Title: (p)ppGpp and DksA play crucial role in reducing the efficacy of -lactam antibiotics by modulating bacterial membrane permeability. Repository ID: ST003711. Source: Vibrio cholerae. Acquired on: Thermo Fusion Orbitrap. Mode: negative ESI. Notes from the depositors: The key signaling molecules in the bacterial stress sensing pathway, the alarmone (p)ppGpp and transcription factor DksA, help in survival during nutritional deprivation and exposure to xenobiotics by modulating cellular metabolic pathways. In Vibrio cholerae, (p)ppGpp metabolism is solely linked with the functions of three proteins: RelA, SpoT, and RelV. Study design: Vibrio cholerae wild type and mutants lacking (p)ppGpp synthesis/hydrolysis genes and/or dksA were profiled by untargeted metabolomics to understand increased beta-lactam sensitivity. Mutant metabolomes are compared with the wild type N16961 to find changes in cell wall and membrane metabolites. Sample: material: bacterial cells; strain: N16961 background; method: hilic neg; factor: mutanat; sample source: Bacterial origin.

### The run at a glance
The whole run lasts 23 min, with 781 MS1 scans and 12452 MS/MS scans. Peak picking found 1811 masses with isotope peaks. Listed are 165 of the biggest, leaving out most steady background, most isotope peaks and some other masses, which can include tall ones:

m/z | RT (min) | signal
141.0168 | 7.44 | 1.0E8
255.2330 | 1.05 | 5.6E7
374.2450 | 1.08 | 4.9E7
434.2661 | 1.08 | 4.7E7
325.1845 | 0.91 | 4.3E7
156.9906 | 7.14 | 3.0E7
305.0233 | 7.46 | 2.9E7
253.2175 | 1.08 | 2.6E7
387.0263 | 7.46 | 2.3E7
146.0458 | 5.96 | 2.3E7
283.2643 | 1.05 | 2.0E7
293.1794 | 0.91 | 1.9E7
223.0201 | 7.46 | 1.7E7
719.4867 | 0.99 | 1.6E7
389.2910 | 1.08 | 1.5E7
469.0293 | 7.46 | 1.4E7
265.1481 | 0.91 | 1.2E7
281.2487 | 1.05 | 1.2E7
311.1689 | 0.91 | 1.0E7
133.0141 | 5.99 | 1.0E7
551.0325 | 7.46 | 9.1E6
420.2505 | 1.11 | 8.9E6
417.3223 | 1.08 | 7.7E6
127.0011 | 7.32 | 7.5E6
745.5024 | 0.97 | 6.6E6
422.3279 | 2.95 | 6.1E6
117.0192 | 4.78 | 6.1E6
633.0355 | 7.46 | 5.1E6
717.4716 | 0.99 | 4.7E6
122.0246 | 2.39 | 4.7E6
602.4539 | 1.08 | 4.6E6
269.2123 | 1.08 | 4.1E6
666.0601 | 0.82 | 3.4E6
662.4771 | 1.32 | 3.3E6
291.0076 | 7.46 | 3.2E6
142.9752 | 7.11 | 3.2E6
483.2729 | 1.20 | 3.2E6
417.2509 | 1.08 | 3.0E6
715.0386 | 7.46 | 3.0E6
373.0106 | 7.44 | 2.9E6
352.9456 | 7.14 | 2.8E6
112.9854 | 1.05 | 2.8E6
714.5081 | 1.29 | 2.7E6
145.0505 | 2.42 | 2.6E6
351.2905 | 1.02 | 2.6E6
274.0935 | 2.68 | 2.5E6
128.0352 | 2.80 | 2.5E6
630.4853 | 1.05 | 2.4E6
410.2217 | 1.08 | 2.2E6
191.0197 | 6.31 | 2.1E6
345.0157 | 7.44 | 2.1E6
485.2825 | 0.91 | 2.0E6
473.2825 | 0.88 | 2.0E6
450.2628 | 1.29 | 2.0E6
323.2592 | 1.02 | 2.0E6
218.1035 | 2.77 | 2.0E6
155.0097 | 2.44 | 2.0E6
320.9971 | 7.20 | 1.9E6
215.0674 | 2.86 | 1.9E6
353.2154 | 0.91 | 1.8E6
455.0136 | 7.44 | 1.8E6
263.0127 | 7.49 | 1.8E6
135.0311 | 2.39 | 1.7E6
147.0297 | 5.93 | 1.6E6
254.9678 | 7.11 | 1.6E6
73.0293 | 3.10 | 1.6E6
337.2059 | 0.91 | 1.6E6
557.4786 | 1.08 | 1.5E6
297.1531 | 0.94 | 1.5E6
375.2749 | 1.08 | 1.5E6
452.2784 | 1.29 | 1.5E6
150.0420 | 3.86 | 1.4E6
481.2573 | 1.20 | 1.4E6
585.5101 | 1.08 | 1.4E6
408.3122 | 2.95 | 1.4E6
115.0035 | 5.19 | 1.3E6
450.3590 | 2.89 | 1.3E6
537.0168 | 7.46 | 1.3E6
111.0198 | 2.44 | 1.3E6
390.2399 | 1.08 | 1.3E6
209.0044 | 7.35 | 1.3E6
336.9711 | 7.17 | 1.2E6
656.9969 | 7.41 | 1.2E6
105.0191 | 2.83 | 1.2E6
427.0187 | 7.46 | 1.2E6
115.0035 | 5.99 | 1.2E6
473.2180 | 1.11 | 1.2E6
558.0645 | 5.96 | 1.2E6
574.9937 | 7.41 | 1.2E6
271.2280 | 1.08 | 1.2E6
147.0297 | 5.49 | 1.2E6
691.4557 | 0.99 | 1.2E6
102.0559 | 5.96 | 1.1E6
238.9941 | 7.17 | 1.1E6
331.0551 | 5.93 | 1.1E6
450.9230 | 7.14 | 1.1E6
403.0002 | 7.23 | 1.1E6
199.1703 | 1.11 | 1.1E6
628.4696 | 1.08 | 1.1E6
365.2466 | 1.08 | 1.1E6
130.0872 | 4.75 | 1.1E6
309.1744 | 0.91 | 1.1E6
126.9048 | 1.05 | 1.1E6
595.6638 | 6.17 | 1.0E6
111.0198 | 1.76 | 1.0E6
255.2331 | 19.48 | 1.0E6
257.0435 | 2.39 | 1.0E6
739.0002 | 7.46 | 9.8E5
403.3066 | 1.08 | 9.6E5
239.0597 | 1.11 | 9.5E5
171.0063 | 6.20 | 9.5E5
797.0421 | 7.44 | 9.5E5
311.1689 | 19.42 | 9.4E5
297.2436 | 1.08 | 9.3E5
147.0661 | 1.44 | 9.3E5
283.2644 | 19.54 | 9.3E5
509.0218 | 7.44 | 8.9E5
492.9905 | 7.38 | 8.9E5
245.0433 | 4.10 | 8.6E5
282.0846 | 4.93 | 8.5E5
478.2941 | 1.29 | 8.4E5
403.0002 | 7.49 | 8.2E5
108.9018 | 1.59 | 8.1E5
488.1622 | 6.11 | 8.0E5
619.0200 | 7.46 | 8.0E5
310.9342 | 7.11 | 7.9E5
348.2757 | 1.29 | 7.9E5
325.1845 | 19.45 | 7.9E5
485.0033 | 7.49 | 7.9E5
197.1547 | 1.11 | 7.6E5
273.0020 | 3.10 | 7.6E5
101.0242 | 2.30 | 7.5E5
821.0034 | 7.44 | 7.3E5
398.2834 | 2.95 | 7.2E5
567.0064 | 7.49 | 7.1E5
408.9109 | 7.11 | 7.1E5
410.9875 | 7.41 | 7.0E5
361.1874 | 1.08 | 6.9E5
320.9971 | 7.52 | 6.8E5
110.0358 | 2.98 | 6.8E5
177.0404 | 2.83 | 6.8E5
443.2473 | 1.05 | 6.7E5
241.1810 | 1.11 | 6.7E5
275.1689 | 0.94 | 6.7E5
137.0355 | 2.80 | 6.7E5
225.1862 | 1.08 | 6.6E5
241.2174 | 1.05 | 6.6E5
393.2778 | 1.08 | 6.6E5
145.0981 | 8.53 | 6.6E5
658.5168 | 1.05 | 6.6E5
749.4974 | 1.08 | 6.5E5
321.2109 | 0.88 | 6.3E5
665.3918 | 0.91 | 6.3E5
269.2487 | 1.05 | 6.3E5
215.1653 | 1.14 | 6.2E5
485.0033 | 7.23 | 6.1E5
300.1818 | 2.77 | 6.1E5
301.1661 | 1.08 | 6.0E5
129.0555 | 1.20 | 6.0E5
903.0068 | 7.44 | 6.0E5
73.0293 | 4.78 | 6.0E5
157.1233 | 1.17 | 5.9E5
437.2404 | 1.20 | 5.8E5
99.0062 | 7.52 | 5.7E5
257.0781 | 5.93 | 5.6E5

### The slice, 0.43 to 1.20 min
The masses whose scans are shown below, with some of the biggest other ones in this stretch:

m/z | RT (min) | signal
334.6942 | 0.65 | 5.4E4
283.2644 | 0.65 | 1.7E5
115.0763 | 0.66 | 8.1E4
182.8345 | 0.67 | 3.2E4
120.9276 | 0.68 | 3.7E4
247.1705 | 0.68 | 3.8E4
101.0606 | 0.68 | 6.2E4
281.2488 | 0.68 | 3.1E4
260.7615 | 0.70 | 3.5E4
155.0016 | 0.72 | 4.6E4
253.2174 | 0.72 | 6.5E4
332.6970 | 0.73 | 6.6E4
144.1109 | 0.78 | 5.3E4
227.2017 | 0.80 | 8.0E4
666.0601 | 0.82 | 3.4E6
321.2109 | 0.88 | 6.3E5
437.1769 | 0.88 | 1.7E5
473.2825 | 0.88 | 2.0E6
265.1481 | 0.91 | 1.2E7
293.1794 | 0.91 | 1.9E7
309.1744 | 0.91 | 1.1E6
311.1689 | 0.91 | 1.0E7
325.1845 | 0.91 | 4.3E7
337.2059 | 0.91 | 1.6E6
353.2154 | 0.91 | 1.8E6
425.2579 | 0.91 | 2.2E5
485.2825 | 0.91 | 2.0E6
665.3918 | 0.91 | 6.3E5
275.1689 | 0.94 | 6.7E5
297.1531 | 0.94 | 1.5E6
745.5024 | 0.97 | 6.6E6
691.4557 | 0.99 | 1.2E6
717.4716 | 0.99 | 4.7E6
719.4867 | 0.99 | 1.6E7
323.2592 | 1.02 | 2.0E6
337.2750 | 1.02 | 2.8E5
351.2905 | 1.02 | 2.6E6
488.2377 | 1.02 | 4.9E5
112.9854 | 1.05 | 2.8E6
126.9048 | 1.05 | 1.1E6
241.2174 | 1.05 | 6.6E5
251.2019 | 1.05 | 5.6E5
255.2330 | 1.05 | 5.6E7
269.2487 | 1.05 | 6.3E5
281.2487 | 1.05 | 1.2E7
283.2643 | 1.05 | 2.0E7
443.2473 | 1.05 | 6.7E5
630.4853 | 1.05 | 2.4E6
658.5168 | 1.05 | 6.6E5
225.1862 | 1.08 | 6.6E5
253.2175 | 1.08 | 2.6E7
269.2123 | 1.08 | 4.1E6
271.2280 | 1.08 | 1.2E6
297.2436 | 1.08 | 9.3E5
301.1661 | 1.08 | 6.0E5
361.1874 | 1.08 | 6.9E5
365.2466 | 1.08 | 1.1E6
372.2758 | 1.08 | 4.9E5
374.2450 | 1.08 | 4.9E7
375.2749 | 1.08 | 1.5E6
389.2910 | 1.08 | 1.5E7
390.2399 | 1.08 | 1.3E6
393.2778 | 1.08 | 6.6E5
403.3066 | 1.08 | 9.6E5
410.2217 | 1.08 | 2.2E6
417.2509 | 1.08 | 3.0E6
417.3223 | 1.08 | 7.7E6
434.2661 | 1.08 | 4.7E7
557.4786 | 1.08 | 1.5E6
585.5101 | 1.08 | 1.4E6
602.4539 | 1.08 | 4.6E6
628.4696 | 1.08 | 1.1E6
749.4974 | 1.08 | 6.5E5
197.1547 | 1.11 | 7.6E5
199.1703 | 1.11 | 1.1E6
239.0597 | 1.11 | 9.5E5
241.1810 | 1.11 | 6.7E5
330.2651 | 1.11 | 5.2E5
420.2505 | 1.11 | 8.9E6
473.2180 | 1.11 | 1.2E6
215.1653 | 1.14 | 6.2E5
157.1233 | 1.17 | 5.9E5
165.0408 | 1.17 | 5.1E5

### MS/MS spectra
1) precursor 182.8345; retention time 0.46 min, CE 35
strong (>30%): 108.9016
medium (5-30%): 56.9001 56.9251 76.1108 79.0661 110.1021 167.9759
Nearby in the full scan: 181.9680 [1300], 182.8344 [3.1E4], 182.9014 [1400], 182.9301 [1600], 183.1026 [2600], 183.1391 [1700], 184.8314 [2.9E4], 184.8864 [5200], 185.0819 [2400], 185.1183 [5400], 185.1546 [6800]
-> Likely inorganic or metal-containing ion. (p = 0.65)

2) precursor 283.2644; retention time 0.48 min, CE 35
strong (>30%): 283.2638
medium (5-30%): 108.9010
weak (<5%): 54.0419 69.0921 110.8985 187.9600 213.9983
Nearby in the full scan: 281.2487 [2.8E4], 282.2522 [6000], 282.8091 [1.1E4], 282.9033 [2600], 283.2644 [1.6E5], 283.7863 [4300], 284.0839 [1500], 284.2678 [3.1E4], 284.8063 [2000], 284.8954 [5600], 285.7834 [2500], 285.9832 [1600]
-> Ion formula probably C18H35O2-.

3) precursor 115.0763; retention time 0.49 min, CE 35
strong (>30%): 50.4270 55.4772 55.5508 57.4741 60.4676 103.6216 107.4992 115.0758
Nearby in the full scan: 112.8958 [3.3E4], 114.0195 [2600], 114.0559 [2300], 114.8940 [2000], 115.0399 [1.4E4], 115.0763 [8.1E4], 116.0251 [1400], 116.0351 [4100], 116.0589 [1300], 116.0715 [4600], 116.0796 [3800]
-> Ion formula probably C6H11O2-. A better scan would help confirm this. Some main peaks are unassigned, so the spectrum may be mixed.

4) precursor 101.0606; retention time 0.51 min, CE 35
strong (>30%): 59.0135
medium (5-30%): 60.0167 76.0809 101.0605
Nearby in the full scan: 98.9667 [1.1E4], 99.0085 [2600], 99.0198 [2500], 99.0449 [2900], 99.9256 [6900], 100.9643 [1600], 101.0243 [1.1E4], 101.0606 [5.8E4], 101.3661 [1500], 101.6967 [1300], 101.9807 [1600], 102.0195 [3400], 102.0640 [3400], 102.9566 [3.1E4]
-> Mass differences fit C3H6 to 59.0135. Likely formula C5H10O2 ([M-H]-, ion C5H9O2-). A better scan would help confirm this. (p = 0.71).
Ranked candidates for C5H10O2 [M-H]-:
- Isopropyl acetate, CC(=O)OC(C)C (0.25)
- Propyl acetate, CCCOC(C)=O (0.14)
- isovalerate, CC(C)CC(=O)O (0.04)
- pent-4-ene-2,2-diol, C=CCC(C)(O)O (0.03)
- not listed (0.54)

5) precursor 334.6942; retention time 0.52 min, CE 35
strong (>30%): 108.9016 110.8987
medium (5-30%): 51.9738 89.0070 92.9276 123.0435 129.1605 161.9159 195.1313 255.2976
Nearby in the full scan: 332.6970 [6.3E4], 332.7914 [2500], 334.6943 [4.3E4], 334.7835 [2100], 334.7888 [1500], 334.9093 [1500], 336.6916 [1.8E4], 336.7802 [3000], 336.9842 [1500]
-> Likely inorganic or metal-containing ion. (p = 0.80)

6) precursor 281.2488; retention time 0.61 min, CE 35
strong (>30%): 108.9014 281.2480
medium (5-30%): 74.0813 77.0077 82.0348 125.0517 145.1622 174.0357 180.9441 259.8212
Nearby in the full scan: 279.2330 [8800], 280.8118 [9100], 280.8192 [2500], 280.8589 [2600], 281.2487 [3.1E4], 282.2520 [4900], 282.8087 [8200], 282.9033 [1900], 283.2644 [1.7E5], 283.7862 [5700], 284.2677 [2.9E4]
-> Ion formula probably C18H33O2-. Some main peaks are unassigned, so the spectrum may be mixed.

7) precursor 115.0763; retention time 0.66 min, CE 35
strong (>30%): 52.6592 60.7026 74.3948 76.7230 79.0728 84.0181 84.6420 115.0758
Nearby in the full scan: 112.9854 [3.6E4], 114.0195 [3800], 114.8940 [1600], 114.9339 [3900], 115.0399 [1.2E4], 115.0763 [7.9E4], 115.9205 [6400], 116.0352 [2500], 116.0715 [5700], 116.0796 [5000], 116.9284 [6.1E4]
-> Ion formula probably C6H11O2-. A better scan would help confirm this. Some main peaks are unassigned, so the spectrum may be mixed.

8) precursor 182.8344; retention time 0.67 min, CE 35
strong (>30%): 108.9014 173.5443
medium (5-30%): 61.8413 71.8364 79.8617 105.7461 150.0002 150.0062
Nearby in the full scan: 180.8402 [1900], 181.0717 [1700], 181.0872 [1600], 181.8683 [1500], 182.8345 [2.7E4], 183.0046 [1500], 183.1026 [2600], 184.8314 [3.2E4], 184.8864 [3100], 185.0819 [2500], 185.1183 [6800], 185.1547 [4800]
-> Likely inorganic or metal-containing ion. A better scan would help confirm this. (p = 0.78)

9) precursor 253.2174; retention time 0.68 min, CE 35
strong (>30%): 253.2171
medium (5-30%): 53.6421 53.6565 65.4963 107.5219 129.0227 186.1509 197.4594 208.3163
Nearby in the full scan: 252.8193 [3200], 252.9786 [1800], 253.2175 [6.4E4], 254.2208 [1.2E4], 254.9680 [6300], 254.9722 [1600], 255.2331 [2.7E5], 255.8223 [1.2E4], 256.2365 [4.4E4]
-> Ion formula probably C16H29O2-. A better scan would help confirm this.

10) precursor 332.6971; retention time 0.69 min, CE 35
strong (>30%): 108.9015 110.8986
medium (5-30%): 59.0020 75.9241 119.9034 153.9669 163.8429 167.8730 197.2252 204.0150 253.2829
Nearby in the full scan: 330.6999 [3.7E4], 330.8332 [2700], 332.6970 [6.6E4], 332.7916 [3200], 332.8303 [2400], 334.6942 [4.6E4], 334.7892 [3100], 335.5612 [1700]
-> Likely inorganic or metal-containing ion. A better scan would help confirm this. (p = 0.78)

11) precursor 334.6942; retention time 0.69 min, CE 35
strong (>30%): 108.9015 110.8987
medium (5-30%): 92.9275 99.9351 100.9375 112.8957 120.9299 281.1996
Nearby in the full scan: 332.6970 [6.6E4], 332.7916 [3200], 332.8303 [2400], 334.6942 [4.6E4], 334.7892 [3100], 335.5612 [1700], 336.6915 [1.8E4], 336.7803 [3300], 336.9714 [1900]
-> Likely inorganic or metal-containing ion. (p = 0.80)

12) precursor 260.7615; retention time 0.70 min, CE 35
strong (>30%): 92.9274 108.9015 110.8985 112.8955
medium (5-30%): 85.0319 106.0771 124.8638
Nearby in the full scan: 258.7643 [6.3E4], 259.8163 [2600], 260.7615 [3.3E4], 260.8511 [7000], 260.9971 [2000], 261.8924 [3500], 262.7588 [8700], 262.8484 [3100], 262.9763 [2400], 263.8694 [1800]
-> Likely inorganic or metal-containing ion. A better scan would help confirm this. (p = 0.78)

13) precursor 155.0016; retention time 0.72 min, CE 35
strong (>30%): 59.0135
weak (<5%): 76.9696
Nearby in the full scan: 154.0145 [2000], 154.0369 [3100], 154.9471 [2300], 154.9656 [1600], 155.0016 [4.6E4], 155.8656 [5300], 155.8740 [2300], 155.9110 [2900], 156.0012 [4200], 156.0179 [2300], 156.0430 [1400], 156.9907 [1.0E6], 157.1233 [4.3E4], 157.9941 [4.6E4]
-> Tentative formulas, best first: C3H7O5S-, score 0.46. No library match.

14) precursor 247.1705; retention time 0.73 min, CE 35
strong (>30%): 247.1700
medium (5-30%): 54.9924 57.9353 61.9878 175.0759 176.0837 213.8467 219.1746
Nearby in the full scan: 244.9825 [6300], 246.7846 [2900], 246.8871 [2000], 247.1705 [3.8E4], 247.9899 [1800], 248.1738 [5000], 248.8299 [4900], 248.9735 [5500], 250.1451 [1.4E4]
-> Mass differences fit CO to 219.1746. Assigned product ions: 219.1746 C15H23O-, 175.0759 C11H11O2-. Ion formula probably C16H23O2-. (p = 0.79)

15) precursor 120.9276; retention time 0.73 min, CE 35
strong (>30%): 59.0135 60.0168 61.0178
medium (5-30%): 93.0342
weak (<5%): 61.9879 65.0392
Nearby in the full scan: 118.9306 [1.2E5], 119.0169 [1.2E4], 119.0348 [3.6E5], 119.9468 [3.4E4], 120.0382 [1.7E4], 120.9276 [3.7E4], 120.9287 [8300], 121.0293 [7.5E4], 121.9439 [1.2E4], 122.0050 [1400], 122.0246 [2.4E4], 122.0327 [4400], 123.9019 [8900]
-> Formula: undetermined. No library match. The spectrum may be mixed.

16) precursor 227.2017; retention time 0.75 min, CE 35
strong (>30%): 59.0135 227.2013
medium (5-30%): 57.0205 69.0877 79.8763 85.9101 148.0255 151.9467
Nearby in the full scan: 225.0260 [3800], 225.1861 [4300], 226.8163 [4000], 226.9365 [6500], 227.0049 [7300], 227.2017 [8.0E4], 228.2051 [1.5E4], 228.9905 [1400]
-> Likely formula C14H28O2 ([M-H]-, ion C14H27O2-).

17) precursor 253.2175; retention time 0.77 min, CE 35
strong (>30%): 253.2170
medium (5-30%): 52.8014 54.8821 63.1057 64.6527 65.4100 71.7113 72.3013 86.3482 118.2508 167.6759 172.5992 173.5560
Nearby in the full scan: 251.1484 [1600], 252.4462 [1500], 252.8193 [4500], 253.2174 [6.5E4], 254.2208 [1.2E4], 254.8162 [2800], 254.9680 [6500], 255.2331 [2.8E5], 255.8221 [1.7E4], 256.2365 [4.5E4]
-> Ion formula probably C16H29O2-. A better scan would help confirm this.

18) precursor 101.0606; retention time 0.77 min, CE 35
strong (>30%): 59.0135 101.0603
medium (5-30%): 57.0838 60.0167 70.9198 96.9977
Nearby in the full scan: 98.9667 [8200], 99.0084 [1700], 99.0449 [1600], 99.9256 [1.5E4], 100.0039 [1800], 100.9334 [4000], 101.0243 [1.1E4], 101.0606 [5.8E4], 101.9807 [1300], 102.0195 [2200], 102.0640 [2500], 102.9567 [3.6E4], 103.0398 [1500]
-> Mass differences fit C3H6 to 59.0135. Likely formula C5H10O2 ([M-H]-, ion C5H9O2-). A better scan would help confirm this. (p = 0.86).
Ranked candidates for C5H10O2 [M-H]-:
- Propyl acetate, CCCOC(C)=O (0.14)
- Isopropyl acetate, CC(=O)OC(C)C (0.05)
- Methyl butyrate, CCCC(=O)OC (0.03)
- not listed (0.78)

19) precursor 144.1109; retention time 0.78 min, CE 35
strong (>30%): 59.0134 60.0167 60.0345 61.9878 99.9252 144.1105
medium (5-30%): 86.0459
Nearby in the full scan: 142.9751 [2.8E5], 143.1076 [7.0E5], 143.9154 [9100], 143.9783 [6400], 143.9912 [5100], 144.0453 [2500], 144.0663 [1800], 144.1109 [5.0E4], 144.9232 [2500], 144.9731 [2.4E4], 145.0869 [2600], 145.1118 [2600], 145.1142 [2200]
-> Ion formula probably C8H15O2-. What was isolated is the M+1 isotope of that ion.

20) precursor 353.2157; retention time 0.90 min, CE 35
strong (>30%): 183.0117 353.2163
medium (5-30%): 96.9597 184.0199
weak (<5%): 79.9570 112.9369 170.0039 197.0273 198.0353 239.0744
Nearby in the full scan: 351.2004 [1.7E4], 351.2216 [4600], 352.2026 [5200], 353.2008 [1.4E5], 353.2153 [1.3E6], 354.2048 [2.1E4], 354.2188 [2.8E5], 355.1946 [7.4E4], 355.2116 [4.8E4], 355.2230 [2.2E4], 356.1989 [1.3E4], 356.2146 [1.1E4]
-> Tentative formulas, best first: C20H33O3S-, score 0.55. If right, neutral C20H34O3S, [M-H]-. Assuming C20H33O3S-: assigned ions: 197.0273 C9H9O3S-, 183.0117 C8H7O3S-. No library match.

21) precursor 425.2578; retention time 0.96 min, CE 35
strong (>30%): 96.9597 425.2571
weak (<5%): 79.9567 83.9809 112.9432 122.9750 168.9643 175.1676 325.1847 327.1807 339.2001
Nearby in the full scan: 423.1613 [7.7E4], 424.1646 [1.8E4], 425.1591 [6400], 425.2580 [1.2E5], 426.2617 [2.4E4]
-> Likely formula C20H42O7S ([M-H]-, ion C20H41O7S-). (p = 0.97). Class: Organic sulfuric acids and derivatives.
Ranked candidates for C20H42O7S [M-H]-:
- 2-[2-(2-tetradecoxyethoxy)ethoxy]ethyl hydrogen sulfate, CCCCCCCCCCCCCCOCCOCCOCCOS(=O)(=O)O (0.51)
- not listed (0.49)

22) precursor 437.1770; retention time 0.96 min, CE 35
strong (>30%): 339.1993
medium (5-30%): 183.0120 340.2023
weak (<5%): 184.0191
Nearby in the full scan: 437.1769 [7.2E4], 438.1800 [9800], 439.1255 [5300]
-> Mass differences fit H3PO4 to 339.1993. Tentative formulas, best first: C19H34O7PS-, score 0.08. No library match.

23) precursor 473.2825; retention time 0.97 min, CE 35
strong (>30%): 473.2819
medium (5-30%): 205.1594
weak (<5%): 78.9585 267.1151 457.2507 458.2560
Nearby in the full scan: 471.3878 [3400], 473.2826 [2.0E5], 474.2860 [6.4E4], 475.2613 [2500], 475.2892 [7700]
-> Assigned ions: 457.2507 C27H38O4P-, 267.1151 C14H20O3P-, 205.1594 C14H21O-, 78.9585 O3P-. Likely formula C28H43O4P ([M-H]-, ion C28H42O4P-). (p = 0.98).
Ranked candidates for C28H43O4P [M-H]-:
- bis(2,4-ditert-butylphenyl) hydrogen phosphate, CC(C)(C)c1ccc(OP(=O)(O)Oc2ccc(C(C)(C)C)cc2C(C)(C)C)c(C(C)(C)C)c1 (0.44)
- bis(3,5-ditert-butyl-4-hydroxyphenyl)phosphinic acid, CC(C)(C)c1cc(P(=O)(O)c2cc(C(C)(C)C)c(O)c(C(C)(C)C)c2)cc(C(C)(C)C)c1O (0.11)
- bis(3,5-ditert-butylphenyl) hydrogen phosphate, CC(C)(C)c1cc(OP(=O)(O)Oc2cc(C(C)(C)C)cc(C(C)(C)C)c2)cc(C(C)(C)C)c1 (0.04)
- not listed (0.41)

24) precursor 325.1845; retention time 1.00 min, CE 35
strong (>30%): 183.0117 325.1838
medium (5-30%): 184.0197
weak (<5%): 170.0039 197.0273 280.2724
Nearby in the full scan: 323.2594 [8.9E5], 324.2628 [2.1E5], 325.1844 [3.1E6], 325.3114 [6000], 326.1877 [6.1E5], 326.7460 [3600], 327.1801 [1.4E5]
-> Composition C18H29O3S-; not identified further. (p = 1.00) Class: Benzene and substituted derivatives.

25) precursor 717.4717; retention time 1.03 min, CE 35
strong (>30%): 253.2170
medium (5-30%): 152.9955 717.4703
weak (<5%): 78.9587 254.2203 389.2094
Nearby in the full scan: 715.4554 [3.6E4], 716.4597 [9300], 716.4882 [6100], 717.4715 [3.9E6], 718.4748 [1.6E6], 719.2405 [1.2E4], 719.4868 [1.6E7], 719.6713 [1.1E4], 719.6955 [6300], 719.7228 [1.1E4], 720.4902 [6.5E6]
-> Assigned ions: 253.2170 C16H29O2-, 152.9955 C3H6O5P-. [M-H]- of PG 16:1_16:1, C38H71O10P (rule-based lipid annotation). Chain lengths come from the fragments; sn-positions and double-bond positions are open.

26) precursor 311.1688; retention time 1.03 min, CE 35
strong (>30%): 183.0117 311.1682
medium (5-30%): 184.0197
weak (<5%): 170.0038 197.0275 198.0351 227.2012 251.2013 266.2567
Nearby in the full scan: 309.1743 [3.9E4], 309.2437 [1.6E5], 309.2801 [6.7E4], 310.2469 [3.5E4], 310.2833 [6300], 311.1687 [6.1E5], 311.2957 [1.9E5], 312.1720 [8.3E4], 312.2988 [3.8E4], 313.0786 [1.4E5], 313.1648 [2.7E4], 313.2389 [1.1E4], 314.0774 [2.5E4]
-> Fragments: 251.2013 C16H27O2-, 183.0117 C8H7O3S-. Likely formula C17H28O3S ([M-H]-, ion C17H27O3S-). (p = 0.99). Class: Benzene and substituted derivatives.
Ranked candidates for C17H28O3S [M-H]-:
- 4-undecan-3-ylbenzenesulfonic acid, CCCCCCCCC(CC)c1ccc(S(=O)(=O)O)cc1 (0.13)
- 4-undecan-6-ylbenzenesulfonic acid, CCCCCC(CCCCC)c1ccc(S(=O)(=O)O)cc1 (0.11)
- C11-LAS, CCCCCCC(CCCC)c1ccc(S(=O)(=O)O)cc1 (0.07)
- 4-undecan-2-ylbenzenesulfonic acid, CCCCCCCCCC(C)c1ccc(S(=O)(=O)O)cc1 (0.07)
- not listed (0.62)

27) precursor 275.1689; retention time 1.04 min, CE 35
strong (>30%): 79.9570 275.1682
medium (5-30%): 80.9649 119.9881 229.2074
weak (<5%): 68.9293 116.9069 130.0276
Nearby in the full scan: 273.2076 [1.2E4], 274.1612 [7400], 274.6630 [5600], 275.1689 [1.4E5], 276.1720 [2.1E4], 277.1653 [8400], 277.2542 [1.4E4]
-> Likely formula C14H28O3S ([M-H]-, ion C14H27O3S-). (p = 0.99). Class: Organic sulfonic acids and derivatives.
Ranked candidates for C14H28O3S [M-H]-:
- tetradec-1-ene-1-sulfonic acid, CCCCCCCCCCCCC=CS(=O)(=O)O (0.44)
- not listed (0.56)

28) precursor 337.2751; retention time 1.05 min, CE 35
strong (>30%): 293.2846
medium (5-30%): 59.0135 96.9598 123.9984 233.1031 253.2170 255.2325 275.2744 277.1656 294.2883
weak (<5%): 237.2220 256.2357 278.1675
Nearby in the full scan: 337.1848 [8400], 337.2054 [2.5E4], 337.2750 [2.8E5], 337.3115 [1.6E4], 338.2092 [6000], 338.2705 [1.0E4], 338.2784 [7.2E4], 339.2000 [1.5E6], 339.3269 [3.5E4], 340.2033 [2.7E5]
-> Assigned ions: 293.2846 C20H37O-, 255.2325 C16H31O2-. Likely formula C21H38O3 ([M-H]-, ion C21H37O3-). (p = 0.93)

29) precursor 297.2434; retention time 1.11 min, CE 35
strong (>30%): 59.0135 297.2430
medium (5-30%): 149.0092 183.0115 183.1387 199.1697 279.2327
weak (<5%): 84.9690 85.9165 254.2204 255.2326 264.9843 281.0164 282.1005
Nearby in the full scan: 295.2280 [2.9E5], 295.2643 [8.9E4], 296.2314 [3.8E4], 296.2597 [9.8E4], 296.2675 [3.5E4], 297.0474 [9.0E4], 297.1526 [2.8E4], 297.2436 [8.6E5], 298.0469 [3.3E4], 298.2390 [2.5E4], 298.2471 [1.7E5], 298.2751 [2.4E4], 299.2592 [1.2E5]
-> Assigned ions: 279.2327 C18H31O2-, 183.1387 C11H19O2-, 59.0135 C2H3O2-. Likely formula C18H34O3 ([M-H]-, ion C18H33O3-). (p = 0.91)

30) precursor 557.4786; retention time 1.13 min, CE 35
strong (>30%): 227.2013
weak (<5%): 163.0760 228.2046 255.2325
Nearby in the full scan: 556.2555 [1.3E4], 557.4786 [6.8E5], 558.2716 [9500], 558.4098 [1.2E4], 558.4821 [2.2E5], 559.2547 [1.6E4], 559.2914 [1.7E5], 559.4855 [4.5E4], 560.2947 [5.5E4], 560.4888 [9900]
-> Ion formula probably C33H65O6-. Another ion of the same compound would help confirm this. (p = 0.81)

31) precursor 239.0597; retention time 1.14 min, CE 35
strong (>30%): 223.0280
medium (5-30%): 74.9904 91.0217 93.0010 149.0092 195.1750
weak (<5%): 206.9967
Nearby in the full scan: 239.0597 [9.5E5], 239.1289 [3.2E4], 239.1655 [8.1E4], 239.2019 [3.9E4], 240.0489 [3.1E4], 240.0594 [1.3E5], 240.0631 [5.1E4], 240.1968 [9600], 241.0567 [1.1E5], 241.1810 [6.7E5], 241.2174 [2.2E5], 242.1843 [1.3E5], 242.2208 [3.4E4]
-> Peaks explained: 223.0280 C7H11O6S-, 149.0092 C4H5O6-, 93.0010 C2H5O2S-, 91.0217 C3H7OS-, 74.9904 C2H3OS-. Formula C8H16O6S ([M-H]-), rings plus double bonds: 1. No structure assigned.

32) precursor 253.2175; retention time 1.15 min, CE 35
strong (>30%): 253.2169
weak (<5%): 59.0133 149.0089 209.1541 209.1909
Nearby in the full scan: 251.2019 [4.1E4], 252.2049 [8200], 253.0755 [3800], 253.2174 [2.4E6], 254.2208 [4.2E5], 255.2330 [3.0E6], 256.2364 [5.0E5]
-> Fragments: 209.1909 C14H25O-, 209.1541 C13H21O2-, 59.0133 C2H3O2-. Composition C16H29O2-; not identified further. May be an in-source fragment. (p = 1.00)

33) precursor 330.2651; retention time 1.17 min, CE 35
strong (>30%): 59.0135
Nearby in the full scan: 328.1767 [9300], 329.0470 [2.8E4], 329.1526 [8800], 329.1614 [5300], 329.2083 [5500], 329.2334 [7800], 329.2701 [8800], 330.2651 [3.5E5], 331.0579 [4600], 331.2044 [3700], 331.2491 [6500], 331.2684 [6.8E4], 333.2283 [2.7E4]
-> Ion formula probably C18H36NO4-. (p = 0.85)

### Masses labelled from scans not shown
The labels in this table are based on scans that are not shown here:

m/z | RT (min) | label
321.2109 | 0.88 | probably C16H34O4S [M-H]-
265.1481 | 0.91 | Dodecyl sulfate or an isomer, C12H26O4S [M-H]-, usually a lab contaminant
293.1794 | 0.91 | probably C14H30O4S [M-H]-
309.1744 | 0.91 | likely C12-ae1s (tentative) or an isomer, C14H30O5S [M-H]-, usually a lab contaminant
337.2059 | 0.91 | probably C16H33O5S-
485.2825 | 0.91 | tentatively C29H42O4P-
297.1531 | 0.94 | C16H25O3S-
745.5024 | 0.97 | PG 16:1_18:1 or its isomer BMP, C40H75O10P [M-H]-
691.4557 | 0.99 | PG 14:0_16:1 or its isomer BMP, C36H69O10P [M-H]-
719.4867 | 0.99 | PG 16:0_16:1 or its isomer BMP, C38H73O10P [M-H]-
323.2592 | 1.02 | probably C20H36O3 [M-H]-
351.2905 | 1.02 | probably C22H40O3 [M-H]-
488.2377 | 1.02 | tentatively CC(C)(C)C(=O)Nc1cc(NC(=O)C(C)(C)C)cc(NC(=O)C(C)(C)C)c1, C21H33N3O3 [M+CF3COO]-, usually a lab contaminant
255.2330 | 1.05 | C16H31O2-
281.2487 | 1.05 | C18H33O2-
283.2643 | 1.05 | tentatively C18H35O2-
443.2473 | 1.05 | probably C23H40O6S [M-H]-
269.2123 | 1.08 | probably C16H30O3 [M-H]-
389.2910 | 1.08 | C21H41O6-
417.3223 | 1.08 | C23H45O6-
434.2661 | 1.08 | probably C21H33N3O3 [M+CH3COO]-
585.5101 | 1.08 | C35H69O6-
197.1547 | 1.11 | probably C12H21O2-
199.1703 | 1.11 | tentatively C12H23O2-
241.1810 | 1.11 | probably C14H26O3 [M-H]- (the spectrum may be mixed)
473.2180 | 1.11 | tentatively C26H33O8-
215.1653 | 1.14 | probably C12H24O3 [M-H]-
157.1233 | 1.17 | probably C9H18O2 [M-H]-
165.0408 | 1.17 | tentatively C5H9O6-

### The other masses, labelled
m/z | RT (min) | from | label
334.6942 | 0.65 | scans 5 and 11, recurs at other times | probably an inorganic or metal-containing ion (perhaps background, or a peak's tail)
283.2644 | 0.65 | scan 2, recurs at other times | tentatively C18H35O2- (perhaps background, or a peak's tail)
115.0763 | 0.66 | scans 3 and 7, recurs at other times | tentatively C6H11O2- (the spectrum may be mixed) (perhaps background, or a peak's tail)
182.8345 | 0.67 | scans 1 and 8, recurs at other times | probably an inorganic or metal-containing ion (perhaps background, or a peak's tail)
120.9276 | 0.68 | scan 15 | unknown
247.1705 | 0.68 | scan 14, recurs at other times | tentatively C16H23O2- (perhaps background, or a peak's tail)
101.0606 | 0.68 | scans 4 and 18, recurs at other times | probably C5H10O2 [M-H]- (perhaps background, or a peak's tail)
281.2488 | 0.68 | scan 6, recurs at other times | tentatively C18H33O2- (the spectrum may be mixed) (perhaps background, or a peak's tail)
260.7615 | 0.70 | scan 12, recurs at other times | probably an inorganic or metal-containing ion (perhaps background, or a peak's tail)
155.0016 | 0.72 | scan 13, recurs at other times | unknown (perhaps background, or a peak's tail)
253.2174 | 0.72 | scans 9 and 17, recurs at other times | tentatively C16H29O2- (perhaps background, or a peak's tail)
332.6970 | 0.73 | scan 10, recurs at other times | probably an inorganic or metal-containing ion (perhaps background, or a peak's tail)
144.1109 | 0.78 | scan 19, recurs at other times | perhaps an isotope peak of C8H15O2- (perhaps background, or a peak's tail)
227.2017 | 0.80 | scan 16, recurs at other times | probably C14H28O2 [M-H]- (perhaps background, or a peak's tail)
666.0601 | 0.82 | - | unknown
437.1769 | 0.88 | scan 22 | unknown
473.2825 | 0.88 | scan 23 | probably C28H43O4P [M-H]-
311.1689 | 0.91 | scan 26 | probably C17H28O3S [M-H]-
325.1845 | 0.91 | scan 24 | C18H29O3S-
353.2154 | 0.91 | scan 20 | unknown
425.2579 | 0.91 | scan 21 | probably C20H42O7S [M-H]-
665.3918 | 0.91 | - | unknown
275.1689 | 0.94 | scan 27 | probably C14H28O3S [M-H]-
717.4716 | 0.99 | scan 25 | PG 16:1_16:1 or its isomer BMP, C38H71O10P [M-H]-
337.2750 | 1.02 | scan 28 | probably C21H38O3 [M-H]-
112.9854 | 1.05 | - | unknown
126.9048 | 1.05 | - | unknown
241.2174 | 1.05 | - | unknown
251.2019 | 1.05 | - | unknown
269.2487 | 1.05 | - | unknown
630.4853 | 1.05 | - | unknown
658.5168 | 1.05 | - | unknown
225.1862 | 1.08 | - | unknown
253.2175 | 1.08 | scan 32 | C16H29O2-
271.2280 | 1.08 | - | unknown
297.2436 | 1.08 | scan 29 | probably C18H34O3 [M-H]-
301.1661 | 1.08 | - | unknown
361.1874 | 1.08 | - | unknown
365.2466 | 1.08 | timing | probably [M+Cl]- of the molecule that gives 389.2910 (C19H38O4)
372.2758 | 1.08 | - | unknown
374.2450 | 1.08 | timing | probably [M-H]- of the molecule that gives 434.2661 (C21H33N3O3)
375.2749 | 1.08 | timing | probably [M+HCOO]- of the molecule that gives 389.2910 (C19H38O4)
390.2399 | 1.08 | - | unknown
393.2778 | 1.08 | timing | probably [M+Cl]- of the molecule that gives 417.3223 (C21H42O4)
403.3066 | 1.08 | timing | probably [M+HCOO]- of the molecule that gives 417.3223 (C21H42O4)
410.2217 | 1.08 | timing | probably [M+Cl]- of the molecule that gives 434.2661 (C21H33N3O3)
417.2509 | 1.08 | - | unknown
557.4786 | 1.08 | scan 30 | tentatively C33H65O6-
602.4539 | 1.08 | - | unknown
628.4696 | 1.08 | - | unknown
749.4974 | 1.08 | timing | probably [2M-H]- of the molecule that gives 434.2661 (C21H33N3O3)
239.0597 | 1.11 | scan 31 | probably C8H16O6S [M-H]-
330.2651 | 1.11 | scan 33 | tentatively C18H36NO4-
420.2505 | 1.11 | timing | probably [M+HCOO]- of the molecule that gives 434.2661 (C21H33N3O3)

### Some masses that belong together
- At 1.08 min, 5 masses probably come from one molecule, C21H33N3O3: 434.2661 [M+CH3COO]-, 374.2450 [M-H]-, 420.2505 [M+HCOO]-, 410.2217 [M+Cl]- and 749.4974 [2M-H]-.
- At 1.08 min, 3 masses probably come from one molecule, C19H38O4: 389.2910 [M+CH3COO]-, 375.2749 [M+HCOO]- and 365.2466 [M+Cl]-.
- At 1.08 min, 3 masses probably come from one molecule, C21H42O4: 417.3223 [M+CH3COO]-, 403.3066 [M+HCOO]- and 393.2778 [M+Cl]-.